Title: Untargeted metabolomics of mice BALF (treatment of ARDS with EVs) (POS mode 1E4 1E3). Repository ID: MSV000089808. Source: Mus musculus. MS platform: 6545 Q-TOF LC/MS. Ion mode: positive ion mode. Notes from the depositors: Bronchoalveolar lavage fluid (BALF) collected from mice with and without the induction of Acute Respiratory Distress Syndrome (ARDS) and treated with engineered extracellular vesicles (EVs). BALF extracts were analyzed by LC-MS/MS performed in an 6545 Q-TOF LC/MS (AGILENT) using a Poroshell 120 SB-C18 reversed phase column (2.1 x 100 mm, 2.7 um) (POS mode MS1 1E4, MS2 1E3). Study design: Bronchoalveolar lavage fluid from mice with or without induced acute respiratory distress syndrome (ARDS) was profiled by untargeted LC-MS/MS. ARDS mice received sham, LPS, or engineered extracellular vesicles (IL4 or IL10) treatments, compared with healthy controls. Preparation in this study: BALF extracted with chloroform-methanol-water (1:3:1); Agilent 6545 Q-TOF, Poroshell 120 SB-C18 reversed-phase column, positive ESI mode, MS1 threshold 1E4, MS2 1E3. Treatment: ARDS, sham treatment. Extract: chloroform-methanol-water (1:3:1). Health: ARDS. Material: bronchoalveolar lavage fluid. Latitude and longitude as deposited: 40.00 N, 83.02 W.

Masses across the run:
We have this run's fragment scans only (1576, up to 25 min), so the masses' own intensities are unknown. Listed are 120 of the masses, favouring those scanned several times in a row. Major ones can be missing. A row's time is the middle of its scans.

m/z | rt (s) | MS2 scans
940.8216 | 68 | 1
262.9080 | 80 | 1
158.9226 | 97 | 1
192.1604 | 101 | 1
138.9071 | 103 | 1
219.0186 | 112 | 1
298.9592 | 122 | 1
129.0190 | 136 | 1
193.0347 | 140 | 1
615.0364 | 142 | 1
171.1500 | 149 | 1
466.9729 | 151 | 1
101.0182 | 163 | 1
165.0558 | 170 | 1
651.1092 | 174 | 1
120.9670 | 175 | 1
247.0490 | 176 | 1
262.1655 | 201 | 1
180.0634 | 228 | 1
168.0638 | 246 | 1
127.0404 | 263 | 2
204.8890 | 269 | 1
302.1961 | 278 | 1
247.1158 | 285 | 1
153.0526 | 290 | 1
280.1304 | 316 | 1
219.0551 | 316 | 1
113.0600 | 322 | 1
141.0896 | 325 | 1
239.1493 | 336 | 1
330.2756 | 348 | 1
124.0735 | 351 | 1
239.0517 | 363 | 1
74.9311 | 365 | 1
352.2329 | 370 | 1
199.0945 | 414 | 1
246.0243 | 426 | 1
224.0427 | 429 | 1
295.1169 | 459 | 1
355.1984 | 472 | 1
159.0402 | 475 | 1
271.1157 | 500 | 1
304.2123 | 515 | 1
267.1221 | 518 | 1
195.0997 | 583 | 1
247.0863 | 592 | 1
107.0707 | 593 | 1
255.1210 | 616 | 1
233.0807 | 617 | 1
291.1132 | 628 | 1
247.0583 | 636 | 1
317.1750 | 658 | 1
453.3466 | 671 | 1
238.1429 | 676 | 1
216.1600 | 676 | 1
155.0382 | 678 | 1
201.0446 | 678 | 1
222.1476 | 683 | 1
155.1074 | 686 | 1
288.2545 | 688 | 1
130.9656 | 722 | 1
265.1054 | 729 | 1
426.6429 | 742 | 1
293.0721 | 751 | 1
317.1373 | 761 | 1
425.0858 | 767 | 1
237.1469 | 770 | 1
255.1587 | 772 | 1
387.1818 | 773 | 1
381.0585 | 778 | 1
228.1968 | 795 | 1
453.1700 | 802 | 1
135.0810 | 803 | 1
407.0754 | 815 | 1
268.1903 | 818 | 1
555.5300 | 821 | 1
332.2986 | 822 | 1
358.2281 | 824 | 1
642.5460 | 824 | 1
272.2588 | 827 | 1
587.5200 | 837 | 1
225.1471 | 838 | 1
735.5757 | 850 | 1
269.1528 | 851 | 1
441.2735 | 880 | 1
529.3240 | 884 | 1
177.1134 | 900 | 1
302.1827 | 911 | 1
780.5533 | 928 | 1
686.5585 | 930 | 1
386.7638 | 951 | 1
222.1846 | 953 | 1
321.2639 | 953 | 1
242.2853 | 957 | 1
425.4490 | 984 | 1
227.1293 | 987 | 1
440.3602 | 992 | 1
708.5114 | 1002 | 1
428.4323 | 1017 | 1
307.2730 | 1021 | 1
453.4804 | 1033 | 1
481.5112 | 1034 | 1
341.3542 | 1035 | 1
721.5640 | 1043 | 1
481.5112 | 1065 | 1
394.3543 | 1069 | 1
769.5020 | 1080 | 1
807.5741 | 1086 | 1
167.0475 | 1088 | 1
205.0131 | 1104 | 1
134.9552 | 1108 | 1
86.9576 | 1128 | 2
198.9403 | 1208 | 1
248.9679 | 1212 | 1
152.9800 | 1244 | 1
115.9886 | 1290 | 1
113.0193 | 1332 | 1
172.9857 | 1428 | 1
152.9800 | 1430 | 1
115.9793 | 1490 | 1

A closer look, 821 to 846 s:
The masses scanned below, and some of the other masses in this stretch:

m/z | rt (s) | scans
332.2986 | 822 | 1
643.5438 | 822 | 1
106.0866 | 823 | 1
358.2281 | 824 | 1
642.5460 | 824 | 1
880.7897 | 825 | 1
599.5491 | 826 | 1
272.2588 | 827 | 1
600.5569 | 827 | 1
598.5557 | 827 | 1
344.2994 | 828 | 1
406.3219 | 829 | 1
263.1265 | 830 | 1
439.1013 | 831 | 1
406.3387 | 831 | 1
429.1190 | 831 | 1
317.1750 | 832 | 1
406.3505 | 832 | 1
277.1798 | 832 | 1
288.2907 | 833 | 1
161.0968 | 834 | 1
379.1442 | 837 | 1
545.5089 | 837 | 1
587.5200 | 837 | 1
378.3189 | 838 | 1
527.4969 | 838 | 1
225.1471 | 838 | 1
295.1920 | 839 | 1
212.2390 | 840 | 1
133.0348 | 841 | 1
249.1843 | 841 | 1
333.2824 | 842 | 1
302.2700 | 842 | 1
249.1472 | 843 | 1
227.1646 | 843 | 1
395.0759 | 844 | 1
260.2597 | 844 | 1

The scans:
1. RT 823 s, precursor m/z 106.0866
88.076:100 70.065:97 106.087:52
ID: [M+H]+ of C4H11NO2, probably Diethanolamine, OCCNCCO.
Ranked candidates for C4H11NO2 [M+H]+: 0.87 Diethanolamine, OCCNCCO | 0.13 something else
Peak assignments: 70.065 = C4H8N+ (2 H2O lost) | 88.076 = C4H10NO+ (H2O lost) | 106.087 = C4H12NO2+ precursor

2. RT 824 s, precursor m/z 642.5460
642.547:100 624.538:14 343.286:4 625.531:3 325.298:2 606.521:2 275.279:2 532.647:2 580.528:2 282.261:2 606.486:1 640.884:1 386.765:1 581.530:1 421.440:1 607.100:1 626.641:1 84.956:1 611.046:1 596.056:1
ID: Tentative composition C41H72NO4+. A better scan would help confirm this.
Peak assignments: 343.286 = C20H39O4+ | 421.440 = C29H57O+ | 581.530 = C40H69O2+ (CH3NO2 lost) | 624.538 = C41H70NO3+ (H2O lost) | 642.547 = C41H72NO4+ precursor

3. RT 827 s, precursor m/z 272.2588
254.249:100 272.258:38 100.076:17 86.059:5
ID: C16H34NO2+; most likely C16H33NO2 as [M+H]+. No structure assigned.
Ranked candidates for C16H33NO2 [M+H]+: 0.11 CCCCCCCCCCCCN1CCOC(O)C1 (in silico) | 0.89 something else
Peak assignments: 86.059 = C4H8NO+ (C12H26O lost) | 100.076 = C5H10NO+ (C11H24O lost) | 254.249 = C16H32NO+ (H2O lost) | 272.258 = C16H34NO2+ precursor

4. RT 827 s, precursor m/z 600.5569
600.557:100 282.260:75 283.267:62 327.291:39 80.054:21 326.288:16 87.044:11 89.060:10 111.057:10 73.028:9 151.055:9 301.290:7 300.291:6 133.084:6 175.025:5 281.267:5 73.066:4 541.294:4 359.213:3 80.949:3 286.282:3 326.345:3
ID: Unknown.

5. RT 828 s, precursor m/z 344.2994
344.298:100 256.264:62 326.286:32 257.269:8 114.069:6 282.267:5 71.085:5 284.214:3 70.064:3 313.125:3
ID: Candidate ion formulas, none certain: C20H42NOS+, score 0.32.

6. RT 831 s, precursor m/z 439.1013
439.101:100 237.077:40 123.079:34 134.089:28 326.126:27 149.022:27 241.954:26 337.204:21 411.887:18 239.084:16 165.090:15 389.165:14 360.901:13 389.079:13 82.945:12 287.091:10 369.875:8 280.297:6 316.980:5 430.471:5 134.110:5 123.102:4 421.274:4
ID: Tentative composition C21H20NaO9+.

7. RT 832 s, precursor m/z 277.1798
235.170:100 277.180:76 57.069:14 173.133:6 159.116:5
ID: C17H25O3+; most likely C17H24O3 as [M+H]+. No structure assigned.
Ranked candidates for C17H24O3 [M+H]+: 0.08 (2,6-ditert-butyl-4-formylphenyl) acetate, CC(=O)Oc1c(C(C)(C)C)cc(C=O)cc1C(C)(C)C | 0.04 (3,6-ditert-butyl-2-formylphenyl) acetate, CC(=O)Oc1c(C(C)(C)C)ccc(C(C)(C)C)c1C=O | 0.04 C=C1C(C2C(CCC(C)=O)C2(C)C)=CCC1OC(C)=O | 0.84 something else
Peak assignments: 57.069 = C4H9+ | 173.133 = C13H17+ (C4H8O3 lost) | 235.170 = C15H23O2+ (C2H2O lost) | 277.180 = C17H25O3+ precursor

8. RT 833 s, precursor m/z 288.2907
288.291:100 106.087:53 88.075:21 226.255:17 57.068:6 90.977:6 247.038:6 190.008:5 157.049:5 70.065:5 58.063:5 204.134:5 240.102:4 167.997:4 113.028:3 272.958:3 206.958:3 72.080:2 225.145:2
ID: C17H38NO2+; most likely C17H37NO2 as [M+H]+. No structure assigned.
Ranked candidates for C17H34O2 [M+NH4]+: 0.11 FA 17:0, CCCCCCCCCCCCCCCCC(=O)O | 0.10 Methyl hexadecanoate, CCCCCCCCCCCCCCCC(=O)OC | 0.79 something else
Peak assignments: 70.065 = C4H8N+ | 72.080 = C4H10N+ | 88.075 = C4H10NO+ | 106.087 = C4H12NO2+ (C13H26 lost) | 288.291 = C17H38NO2+ precursor

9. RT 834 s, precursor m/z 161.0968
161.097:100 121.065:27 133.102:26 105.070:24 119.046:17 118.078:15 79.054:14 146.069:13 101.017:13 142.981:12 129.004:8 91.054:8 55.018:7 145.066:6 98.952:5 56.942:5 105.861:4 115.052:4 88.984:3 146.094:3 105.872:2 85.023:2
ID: Composition C11H13O+; not identified further.
Peak assignments: 55.018 = C3H3O+ (C8H10 lost) | 79.054 = C6H7+ (C5H6O lost) | 91.054 = C7H7+ (C4H6O lost) | 105.070 = C8H9+ (C3H4O lost) | 118.078 = C9H10+• | 121.065 = C8H9O+ (C3H4 lost) | 133.102 = C10H13+ (CO lost) | 161.097 = C11H13O+ precursor

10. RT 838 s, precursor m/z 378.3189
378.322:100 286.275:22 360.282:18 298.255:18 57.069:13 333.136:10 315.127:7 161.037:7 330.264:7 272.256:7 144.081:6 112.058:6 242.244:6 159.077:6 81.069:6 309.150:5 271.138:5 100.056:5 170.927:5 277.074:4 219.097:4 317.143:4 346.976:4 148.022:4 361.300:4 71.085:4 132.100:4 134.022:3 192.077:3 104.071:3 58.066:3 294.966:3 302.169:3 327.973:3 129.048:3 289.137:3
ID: Not annotated.

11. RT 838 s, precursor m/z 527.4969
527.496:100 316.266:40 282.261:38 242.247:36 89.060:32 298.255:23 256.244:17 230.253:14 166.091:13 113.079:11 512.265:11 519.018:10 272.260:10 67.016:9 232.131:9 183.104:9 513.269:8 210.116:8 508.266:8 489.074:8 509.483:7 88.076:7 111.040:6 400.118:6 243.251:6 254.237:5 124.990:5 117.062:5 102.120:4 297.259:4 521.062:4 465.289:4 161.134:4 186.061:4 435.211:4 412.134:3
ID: Losses from the precursor: H2O to 509.483.

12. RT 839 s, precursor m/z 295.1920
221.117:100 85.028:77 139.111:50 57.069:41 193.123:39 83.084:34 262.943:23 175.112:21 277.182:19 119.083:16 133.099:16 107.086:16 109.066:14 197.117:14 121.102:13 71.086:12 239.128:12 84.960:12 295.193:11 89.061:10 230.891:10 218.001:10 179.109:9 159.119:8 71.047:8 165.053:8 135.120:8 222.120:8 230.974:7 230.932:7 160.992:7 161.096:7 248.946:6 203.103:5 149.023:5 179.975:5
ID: C17H27O4+; most likely C17H26O4 as [M+H]+. No structure assigned.
Peak assignments: 71.086 = C5H11+ | 85.028 = C4H5O2+ | 107.086 = C8H11+ (C9H16O4 lost) | 109.066 = C7H9O+ (C10H18O3 lost) | 121.102 = C9H13+ (C8H14O4 lost) | 149.023 = C8H5O3+ | 161.096 = C11H13O+ (C6H14O3 lost) | 175.112 = C12H15O+ (C5H12O3 lost) | 193.123 = C12H17O2+ (C5H10O2 lost) | 197.117 = C11H17O3+ (C6H10O lost) | 221.117 = C13H17O3+ (C4H10O lost) | 239.128 = C13H19O4+ (C4H8 lost) | 295.193 = C17H27O4+ precursor

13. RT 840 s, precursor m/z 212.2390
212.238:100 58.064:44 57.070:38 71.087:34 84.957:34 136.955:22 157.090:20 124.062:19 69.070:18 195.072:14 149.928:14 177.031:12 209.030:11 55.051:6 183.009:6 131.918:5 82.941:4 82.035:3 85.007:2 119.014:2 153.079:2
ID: Composition C14H30N+; not identified further. A better scan would help confirm this. Much of the strong signal is not assigned to this ion.

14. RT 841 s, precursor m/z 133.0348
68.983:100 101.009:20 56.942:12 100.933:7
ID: Likely magnesium adduct ion: MgC3H9O4+.

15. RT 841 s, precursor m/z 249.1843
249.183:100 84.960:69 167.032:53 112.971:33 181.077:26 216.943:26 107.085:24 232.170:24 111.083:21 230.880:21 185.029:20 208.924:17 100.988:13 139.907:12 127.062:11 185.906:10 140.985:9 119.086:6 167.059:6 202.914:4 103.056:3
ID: Composition C14H26NaO2+; not identified further. This ion alone may not settle the call. Much of the strong signal is not assigned to this ion.

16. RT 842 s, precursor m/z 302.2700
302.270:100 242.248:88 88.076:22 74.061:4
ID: Tentatively 3-[dodecyl(2-hydroxyethyl)amino]propanoic acid, CCCCCCCCCCCCN(CCO)CCC(=O)O or a related isomer (C17H35NO3, [M+H]+).
Peak assignments: 74.061 = C3H8NO+ | 88.076 = C4H10NO+ | 242.248 = C15H32NO+ (C2H4O2 lost) | 302.270 = C17H36NO3+ precursor

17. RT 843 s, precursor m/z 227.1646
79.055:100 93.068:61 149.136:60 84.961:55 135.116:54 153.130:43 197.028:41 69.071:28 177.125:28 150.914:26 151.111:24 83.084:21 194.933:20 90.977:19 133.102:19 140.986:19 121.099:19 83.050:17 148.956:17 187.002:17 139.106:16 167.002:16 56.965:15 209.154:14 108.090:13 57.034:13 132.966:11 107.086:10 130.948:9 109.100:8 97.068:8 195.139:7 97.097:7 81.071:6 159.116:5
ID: Tentatively Methyl dihydrojasmonate, CCCCCC1C(=O)CCC1CC(=O)OC or a related isomer (C13H22O3, [M+H]+). Much of the strong signal is not assigned to this ion.

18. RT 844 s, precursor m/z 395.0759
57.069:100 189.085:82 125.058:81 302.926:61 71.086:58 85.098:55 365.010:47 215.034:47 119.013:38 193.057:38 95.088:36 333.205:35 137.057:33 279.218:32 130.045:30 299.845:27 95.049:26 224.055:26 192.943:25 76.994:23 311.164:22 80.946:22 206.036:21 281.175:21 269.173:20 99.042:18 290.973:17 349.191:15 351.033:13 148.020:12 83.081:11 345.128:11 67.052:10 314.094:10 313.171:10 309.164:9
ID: No annotation.

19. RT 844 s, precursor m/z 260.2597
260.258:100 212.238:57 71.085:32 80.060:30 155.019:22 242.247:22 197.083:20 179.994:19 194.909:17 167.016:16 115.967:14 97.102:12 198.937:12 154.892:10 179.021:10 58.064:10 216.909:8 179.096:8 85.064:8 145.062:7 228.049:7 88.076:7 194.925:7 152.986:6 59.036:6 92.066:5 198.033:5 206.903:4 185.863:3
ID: Composition C15H34NO2+; not identified further.

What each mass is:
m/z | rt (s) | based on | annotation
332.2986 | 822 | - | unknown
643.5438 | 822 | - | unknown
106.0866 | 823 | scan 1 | likely Diethanolamine, C4H11NO2 [M+H]+, usually a lab contaminant
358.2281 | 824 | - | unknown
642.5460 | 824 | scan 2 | tentatively C41H72NO4+
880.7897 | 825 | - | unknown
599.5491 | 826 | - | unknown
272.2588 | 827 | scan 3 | probably C16H33NO2 [M+H]+
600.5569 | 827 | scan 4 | unknown
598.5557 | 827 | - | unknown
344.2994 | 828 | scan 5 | unknown
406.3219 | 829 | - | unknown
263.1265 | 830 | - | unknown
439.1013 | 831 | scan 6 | tentatively C21H20NaO9+
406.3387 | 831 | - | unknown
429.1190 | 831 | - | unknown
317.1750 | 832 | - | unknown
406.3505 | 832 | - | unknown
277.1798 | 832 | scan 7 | probably C17H24O3 [M+H]+
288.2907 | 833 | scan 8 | probably C17H37NO2 [M+H]+
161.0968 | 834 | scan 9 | C11H13O+
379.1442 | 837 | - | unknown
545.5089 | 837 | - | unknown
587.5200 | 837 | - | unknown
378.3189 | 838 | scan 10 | unknown
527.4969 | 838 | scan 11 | unknown
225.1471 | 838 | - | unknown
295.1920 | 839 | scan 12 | probably C17H26O4 [M+H]+
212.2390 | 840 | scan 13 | probably C14H30N+ (the spectrum may be mixed)
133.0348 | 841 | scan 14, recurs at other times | probably a magnesium adduct ion (perhaps background, or a peak's tail)
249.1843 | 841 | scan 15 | probably C14H26NaO2+ (the spectrum may be mixed)
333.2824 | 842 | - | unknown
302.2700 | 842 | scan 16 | tentatively 3-[dodecyl(2-hydroxyethyl)amino]propanoic acid or an isomer, C17H35NO3 [M+H]+, usually a lab contaminant
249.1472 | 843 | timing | probably [M+Na]+ of the molecule that gives 227.1646 (tentatively Methyl dihydrojasmonate or an isomer)
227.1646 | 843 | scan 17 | tentatively Methyl dihydrojasmonate or an isomer, C13H22O3 [M+H]+ (the spectrum may be mixed)
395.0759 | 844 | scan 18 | unknown
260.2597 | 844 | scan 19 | probably C15H34NO2+

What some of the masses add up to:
- At 843 s, 2 masses probably come from one molecule, tentatively Methyl dihydrojasmonate or an isomer (C13H22O3): 227.1646 [M+H]+ and 249.1472 [M+Na]+.